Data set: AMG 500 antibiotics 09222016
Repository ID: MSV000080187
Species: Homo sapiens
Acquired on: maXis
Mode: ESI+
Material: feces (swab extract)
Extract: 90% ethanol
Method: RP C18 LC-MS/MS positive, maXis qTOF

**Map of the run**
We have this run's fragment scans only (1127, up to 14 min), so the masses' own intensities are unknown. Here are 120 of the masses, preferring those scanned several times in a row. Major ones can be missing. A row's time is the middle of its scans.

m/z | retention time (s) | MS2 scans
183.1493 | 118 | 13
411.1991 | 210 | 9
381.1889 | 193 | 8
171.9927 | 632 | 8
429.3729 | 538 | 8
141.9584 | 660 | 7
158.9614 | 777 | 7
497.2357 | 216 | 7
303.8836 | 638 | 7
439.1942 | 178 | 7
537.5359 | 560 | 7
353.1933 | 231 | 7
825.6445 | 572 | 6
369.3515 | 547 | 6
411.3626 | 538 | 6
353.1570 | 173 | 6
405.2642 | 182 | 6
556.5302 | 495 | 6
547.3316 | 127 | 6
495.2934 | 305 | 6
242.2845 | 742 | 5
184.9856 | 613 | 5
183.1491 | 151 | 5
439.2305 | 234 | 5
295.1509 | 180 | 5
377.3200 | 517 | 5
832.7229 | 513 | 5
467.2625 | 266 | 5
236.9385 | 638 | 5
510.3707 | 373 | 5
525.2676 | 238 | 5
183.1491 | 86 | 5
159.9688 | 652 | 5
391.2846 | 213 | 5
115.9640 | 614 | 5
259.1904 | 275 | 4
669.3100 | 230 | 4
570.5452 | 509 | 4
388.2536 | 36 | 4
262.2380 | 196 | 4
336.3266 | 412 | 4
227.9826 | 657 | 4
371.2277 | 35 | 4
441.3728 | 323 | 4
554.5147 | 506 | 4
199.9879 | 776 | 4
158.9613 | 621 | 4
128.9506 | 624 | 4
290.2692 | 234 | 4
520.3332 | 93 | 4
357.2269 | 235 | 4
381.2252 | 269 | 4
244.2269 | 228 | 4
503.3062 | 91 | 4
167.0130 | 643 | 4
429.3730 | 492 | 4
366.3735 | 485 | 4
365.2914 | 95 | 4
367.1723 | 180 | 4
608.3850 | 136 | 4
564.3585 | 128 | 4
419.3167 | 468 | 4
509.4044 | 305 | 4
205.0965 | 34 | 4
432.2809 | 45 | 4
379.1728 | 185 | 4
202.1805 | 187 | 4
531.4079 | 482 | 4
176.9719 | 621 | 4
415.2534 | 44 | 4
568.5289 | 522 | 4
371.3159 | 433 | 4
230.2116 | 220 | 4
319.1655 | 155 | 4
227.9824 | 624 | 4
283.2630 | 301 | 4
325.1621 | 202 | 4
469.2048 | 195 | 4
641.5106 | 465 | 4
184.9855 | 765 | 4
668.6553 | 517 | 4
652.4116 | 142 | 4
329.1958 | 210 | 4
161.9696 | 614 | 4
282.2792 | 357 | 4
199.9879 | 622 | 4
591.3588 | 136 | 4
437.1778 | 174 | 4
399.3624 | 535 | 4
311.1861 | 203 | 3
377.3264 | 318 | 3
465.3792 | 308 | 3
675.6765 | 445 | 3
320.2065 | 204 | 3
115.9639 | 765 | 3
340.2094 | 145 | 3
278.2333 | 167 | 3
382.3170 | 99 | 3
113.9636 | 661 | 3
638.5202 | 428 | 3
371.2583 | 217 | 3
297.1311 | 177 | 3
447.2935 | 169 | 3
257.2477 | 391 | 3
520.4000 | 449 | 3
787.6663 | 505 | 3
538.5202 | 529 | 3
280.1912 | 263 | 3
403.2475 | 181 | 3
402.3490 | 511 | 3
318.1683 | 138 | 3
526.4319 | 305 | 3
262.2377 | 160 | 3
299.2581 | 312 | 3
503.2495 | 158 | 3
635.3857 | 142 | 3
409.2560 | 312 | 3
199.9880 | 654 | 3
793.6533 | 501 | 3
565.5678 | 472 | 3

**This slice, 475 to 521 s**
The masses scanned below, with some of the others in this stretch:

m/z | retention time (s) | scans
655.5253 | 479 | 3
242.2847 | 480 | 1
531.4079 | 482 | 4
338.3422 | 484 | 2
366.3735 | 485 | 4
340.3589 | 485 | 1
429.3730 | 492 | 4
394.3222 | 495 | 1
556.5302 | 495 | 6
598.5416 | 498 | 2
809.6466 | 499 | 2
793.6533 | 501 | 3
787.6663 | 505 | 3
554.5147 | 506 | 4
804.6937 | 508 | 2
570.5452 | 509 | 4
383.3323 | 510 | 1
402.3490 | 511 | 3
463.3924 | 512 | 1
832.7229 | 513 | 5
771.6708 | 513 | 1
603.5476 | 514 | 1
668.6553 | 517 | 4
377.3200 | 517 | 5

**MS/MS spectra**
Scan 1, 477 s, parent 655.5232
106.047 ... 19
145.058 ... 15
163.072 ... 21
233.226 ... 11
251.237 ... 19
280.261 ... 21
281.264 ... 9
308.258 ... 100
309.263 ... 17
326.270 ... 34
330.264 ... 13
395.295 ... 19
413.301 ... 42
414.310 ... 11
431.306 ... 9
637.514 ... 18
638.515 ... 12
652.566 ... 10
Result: Likely formula C37H70N2O7 ([M+H]+, ion C37H71N2O7+). Likely class: Carboxylic acids and derivatives.
Assigned peaks: 163.072: C5H11N2O4+; 233.226: C17H29+; 251.237: C17H31O+; 308.258: C19H34NO2+; 326.270: C19H36NO3+; 330.264: C18H36NO4+; 413.301: C22H41N2O5+; 637.514: C37H69N2O6+ loss of H2O
Structure candidates for C37H70N2O7 [M+H]+, most likely first: 49% CC(C)CCCCCCCCCCCC(=O)OC(CCCCCCCCCCCC(C)C)CC(=O)NCC(=O)NC(CO)C(=O)O; 5% NAGlySer 15:0/17:0, CCCCCCCCCCCCCCC(=O)OC(CCCCCCCC)CCCCCCCC(=O)NCC(=O)NC(CO)C(=O)O; 46% something else

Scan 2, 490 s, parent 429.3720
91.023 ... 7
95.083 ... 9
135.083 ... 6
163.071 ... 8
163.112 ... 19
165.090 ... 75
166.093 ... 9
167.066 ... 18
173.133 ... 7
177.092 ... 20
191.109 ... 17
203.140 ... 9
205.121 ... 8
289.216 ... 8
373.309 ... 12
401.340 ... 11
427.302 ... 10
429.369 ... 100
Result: Composition C29H49O2+; not identified further.
Assigned peaks: 163.112: C11H15O+; 165.090: C10H13O2+; 173.133: C13H17+; 205.121: C13H17O2+; 289.216: C19H29O2+; 373.309: C25H41O2+ loss of C4H8; 401.340: C27H45O2+ loss of C2H4; 429.369: C29H49O2+ precursor

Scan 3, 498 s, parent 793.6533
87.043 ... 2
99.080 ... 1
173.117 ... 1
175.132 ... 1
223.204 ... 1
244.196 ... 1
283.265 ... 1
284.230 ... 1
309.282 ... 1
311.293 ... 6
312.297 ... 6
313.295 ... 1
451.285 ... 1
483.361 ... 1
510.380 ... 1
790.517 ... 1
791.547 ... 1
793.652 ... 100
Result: Ion formula probably C46H90NaO8+. This ion alone may not settle the call.

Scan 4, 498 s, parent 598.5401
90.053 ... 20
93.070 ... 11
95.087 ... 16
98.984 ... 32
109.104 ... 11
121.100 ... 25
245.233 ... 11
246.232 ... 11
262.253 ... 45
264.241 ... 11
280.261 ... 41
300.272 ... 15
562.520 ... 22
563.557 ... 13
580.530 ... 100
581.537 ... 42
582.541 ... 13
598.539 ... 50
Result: Composition C36H72NO5+; not identified further.
Assigned peaks: 93.070: C7H9+; 121.100: C9H13+; 262.253: C18H32N+; 562.520: C36H68NO3+ loss of 2 H2O; 580.530: C36H70NO4+ loss of H2O; 598.539: C36H72NO5+ precursor

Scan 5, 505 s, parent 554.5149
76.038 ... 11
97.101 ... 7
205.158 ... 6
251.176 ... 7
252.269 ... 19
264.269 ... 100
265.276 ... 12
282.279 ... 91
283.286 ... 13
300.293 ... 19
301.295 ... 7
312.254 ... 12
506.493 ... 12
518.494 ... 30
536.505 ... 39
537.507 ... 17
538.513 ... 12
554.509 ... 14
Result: Likely formula C34H67NO4 ([M+H]+, ion C34H68NO4+).
Assigned peaks: 97.101: C7H13+; 205.158: C14H21O+; 252.269: C17H34N+; 264.269: C18H34N+; 282.279: C18H36NO+; 312.254: C18H34NO3+; 506.493: C33H64NO2+ loss of CH4O2; 518.494: C34H64NO2+ loss of 2 H2O; 536.505: C34H66NO3+ loss of H2O; 554.509: C34H68NO4+ precursor

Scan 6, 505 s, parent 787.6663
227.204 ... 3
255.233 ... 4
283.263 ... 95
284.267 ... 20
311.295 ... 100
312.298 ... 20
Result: Tentatively CCCCCCCCCCCCCCCCCC(=O)OCCOCCOCCOCCOCCOCCOC(=O)CCCCCCCCCCCCCCC or a related isomer (C46H90O9, [M+H]+).
Assigned peaks: 283.263: C18H35O2+; 311.295: C20H39O2+

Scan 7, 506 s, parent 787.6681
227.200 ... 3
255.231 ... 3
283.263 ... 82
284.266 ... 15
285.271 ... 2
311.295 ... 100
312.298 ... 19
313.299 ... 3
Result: Tentatively CCCCCCCCCCCCCCCCCC(=O)OCCOCCOCCOCCOCCOCCOC(=O)CCCCCCCCCCCCCCC or a related isomer (C46H90O9, [M+H]+).
Assigned peaks: 283.263: C18H35O2+; 311.295: C20H39O2+

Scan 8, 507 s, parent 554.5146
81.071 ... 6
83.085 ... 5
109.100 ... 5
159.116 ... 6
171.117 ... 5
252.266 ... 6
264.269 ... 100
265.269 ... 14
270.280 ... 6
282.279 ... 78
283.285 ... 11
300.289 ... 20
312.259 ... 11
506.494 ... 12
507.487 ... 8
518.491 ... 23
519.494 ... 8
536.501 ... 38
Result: Likely the lipid Cer 34:1;O3 (C34H67NO4, [M+H]+).
Assigned peaks: 83.085: C6H11+; 109.100: C8H13+; 159.116: C12H15+; 171.117: C13H15+; 264.269: C18H34N+; 270.280: C17H36NO+; 282.279: C18H36NO+; 300.289: C18H38NO2+; 506.494: C33H64NO2+ loss of CH4O2; 518.491: C34H64NO2+ loss of 2 H2O; 536.501: C34H66NO3+ loss of H2O

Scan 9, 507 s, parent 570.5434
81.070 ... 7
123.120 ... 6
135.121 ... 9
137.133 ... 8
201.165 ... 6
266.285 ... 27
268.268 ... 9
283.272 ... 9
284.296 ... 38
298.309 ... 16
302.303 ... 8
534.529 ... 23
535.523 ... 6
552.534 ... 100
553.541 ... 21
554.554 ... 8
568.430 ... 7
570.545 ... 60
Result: Ion formula probably C35H72NO4+.
Assigned peaks: 81.070: C6H9+; 137.133: C10H17+; 201.165: C15H21+; 266.285: C18H36N+; 284.296: C18H38NO+; 298.309: C19H40NO+; 552.534: C35H70NO3+ loss of H2O; 570.545: C35H72NO4+ precursor

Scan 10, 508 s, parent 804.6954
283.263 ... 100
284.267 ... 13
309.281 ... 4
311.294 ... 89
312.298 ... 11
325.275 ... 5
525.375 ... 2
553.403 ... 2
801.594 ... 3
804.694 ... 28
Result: Appears at about the same time as scan 6, and the two masses fit one molecule, C46H90O9, as [M+H]+ there and [M+NH4]+ here. [M+NH4]+ of C46H90O9; probably CCCCCCCCCCCCCCCCCC(=O)OCCOCCOCCOCCOCCOCCOC(=O)CCCCCCCCCCCCCCC or a near isomer.
Assigned peaks: 283.263: C18H35O2+; 311.294: C20H39O2+; 804.694: C46H94NO9+ precursor

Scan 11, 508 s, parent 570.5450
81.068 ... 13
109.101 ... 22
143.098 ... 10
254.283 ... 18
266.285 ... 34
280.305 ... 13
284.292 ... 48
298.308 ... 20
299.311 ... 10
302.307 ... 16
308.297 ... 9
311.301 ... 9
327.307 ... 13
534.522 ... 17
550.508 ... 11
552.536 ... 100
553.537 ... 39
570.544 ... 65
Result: Likely the lipid Cer 35:0;O3 (C35H71NO4, [M+H]+).
Assigned peaks: 109.101: C8H13+; 254.283: C17H36N+; 266.285: C18H36N+; 302.307: C18H40NO2+; 534.522: C35H68NO2+ loss of 2 H2O; 552.536: C35H70NO3+ loss of H2O; 570.544: C35H72NO4+ precursor

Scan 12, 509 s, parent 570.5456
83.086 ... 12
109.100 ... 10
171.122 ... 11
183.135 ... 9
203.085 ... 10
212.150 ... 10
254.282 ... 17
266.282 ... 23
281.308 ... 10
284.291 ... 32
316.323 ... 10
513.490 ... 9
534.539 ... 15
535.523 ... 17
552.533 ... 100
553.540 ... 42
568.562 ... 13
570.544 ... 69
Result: Likely the lipid Cer 35:0;O3 (C35H71NO4, [M+H]+).
Assigned peaks: 83.086: C6H11+; 266.282: C18H36N+; 552.533: C35H70NO3+ loss of H2O; 570.544: C35H72NO4+ precursor

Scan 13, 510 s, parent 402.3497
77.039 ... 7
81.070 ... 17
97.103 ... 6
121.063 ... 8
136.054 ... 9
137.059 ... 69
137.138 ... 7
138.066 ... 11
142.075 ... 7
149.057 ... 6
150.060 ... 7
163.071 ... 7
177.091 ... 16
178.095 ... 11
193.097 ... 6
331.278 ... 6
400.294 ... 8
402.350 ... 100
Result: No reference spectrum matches. Formula: undetermined. Low-mass fragments fit 81.070 C6H9+, 77.039 C6H5+.

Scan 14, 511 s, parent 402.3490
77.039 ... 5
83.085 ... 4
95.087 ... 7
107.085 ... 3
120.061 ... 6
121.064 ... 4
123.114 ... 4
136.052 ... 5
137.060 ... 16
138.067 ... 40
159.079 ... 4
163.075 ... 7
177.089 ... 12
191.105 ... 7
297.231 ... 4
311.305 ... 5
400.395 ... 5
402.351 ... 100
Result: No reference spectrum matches. Formula: undetermined. Low-mass fragments fit 137.060 C8H9O2+, 107.085 C8H11+, 83.085 C6H11+, 77.039 C6H5+.

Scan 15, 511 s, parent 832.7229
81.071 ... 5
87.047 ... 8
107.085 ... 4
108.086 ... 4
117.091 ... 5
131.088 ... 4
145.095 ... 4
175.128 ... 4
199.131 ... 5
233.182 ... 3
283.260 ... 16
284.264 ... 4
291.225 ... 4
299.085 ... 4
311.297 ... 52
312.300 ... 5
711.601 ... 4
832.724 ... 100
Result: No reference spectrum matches. Formula: undetermined. Low-mass fragments fit 107.085 C8H11+.

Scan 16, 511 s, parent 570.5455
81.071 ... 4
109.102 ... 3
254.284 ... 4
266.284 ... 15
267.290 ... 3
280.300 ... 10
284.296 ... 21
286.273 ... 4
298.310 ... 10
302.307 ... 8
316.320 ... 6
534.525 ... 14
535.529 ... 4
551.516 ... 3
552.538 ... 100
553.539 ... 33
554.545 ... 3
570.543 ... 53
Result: Composition C35H72NO4+; not identified further.

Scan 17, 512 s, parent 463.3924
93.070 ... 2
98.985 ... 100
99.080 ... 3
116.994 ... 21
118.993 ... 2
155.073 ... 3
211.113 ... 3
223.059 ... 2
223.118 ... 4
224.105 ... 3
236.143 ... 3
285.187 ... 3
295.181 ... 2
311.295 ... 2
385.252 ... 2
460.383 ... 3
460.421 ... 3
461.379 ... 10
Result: Ion formula probably C26H56O4P+. This scan alone may not settle the call.

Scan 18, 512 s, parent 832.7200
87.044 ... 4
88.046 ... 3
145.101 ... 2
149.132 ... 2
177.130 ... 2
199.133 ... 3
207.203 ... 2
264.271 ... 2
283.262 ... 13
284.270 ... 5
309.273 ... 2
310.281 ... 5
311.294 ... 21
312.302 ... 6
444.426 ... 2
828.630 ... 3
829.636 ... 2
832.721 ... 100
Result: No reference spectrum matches. Formula: undetermined. Low-mass fragments fit 149.132 C11H17+, 145.101 C11H13+, 87.044 C4H7O2+.

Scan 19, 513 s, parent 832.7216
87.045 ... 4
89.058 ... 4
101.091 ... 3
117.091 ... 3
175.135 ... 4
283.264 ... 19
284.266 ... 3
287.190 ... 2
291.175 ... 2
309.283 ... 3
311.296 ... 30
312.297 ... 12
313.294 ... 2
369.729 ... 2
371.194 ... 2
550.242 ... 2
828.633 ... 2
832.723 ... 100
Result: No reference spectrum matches. Formula: undetermined. Low-mass fragments fit 117.091 C6H13O2+, 87.045 C4H7O2+.

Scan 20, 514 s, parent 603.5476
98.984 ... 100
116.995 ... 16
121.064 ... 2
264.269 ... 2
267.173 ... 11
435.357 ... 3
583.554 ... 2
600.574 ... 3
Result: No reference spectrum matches. Formula candidates: C36H76O4P+ 0.41.

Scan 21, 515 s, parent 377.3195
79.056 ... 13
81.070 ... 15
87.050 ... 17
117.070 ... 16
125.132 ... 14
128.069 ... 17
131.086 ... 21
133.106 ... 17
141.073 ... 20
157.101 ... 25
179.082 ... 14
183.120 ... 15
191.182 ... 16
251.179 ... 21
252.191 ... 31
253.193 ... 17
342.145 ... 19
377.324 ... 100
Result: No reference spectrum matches. Formula: undetermined. Low-mass fragments fit 157.101 C12H13+, 131.086 C10H11+, 125.132 C9H17+, 117.070 C9H9+, 81.070 C6H9+.

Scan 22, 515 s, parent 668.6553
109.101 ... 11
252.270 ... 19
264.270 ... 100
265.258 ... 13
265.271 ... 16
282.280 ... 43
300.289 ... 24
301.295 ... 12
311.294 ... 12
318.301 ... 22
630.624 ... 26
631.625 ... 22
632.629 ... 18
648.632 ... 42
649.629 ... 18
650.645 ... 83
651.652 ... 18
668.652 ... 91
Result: Likely formula C42H85NO4 ([M+H]+, ion C42H86NO4+). Likely class: Sphingolipids. This scan alone may not settle the call.
Assigned peaks: 109.101: C8H13+; 264.270: C18H34N+; 282.280: C18H36NO+; 300.289: C18H38NO2+; 311.294: C20H39O2+; 318.301: C18H40NO3+; 650.645: C42H84NO3+ loss of H2O; 668.652: C42H86NO4+ precursor

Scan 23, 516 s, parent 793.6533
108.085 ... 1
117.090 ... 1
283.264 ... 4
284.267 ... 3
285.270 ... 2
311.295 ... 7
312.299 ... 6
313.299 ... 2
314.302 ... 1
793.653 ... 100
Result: Ion formula probably C46H90NaO8+. This ion alone may not settle the call.

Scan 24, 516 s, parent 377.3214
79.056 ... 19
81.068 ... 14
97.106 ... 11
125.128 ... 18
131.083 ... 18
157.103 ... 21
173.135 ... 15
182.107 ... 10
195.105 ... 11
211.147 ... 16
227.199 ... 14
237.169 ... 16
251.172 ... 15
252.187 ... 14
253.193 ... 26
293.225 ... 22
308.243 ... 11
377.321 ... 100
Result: Composition C28H41+; not identified further. This scan alone may not settle the call. Some main peaks are unassigned, so the spectrum may be mixed.

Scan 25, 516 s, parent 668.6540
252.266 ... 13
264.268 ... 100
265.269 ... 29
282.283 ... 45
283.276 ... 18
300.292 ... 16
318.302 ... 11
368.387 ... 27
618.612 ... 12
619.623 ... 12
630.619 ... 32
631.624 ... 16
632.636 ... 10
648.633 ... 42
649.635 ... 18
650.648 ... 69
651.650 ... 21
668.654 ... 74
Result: Composition C42H86NO4+; not identified further. This scan alone may not settle the call.

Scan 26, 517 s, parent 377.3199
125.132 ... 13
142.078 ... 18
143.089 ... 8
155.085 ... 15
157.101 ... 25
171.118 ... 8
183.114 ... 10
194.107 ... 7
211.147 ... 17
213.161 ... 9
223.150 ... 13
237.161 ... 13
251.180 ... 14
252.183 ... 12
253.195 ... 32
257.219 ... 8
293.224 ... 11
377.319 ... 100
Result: Ion formula probably C28H41+.

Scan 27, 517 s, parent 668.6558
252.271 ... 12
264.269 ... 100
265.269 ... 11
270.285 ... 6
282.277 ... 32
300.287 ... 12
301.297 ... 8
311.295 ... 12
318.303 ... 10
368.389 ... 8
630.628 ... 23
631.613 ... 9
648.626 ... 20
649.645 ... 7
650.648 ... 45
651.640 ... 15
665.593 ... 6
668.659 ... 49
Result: A weak lead: Cer 42:0;O3, C42H85NO4, [M+H]+.

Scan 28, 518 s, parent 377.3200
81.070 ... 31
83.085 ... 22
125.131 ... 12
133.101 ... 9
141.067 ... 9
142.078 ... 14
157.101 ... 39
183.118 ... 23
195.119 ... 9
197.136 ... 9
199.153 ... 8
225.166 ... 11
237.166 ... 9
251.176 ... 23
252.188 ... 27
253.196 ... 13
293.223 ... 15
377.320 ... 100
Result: Ion formula probably C28H41+.

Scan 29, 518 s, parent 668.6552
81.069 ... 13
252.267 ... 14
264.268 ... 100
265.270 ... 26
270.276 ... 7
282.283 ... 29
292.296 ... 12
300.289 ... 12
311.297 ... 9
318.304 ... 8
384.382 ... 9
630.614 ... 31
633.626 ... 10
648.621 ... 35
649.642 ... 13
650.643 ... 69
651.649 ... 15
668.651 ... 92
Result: Likely formula C42H85NO4 ([M+H]+, ion C42H86NO4+).
Assigned peaks: 81.069: C6H9+; 252.267: C17H34N+; 264.268: C18H34N+; 300.289: C18H38NO2+; 384.382: C24H50NO2+; 650.643: C42H84NO3+ loss of H2O; 668.651: C42H86NO4+ precursor

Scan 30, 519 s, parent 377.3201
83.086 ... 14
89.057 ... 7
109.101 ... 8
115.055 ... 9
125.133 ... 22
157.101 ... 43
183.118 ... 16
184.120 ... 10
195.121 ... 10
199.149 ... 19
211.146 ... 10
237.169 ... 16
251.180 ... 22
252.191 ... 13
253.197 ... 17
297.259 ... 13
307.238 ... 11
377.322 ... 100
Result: Ion formula probably C28H41+.

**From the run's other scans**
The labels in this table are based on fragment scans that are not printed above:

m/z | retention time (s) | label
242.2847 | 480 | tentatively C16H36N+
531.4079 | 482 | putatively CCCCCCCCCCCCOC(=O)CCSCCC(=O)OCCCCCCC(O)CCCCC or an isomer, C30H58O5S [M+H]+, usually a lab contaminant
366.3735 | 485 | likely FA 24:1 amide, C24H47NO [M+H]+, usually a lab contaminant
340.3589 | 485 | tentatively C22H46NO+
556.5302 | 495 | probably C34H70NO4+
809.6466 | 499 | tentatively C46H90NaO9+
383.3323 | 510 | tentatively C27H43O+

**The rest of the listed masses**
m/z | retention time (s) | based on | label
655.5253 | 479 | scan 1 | probably C37H70N2O7 [M+H]+
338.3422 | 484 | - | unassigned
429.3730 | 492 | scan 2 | C29H49O2+
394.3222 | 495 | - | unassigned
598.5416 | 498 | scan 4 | C36H72NO5+
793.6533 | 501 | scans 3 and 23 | tentatively C46H90NaO8+
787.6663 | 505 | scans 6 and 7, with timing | probably [M+H]+ of the molecule that gives 804.6937 (C46H90O9), usually a lab contaminant
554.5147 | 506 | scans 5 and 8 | likely Cer 34:1;O3, C34H67NO4 [M+H]+
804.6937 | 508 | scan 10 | likely CCCCCCCCCCCCCCCCCC(=O)OCCOCCOCCOCCOCCOCCOC(=O)CCCCCCCCCCCCCCC or an isomer, C46H90O9 [M+NH4]+, usually a lab contaminant
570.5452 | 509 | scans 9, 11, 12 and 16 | likely Cer 35:0;O3, C35H71NO4 [M+H]+
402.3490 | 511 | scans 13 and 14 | unassigned
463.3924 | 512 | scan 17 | tentatively C26H56O4P+
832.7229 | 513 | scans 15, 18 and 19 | unassigned
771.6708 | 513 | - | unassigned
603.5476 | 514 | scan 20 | unassigned
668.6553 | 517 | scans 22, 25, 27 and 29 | tentatively Cer 42:0;O3, C42H85NO4 [M+H]+
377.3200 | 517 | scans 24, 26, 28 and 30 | probably C28H41+ (the spectrum may be mixed)

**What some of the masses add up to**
- At 508 s, 2 masses probably come from one molecule, likely CCCCCCCCCCCCCCCCCC(=O)OCCOCCOCCOCCOCCOCCOC(=O)CCCCCCCCCCCCCCC or an isomer (C46H90O9), usually a lab contaminant: 804.6937 [M+NH4]+ and 787.6663 [M+H]+.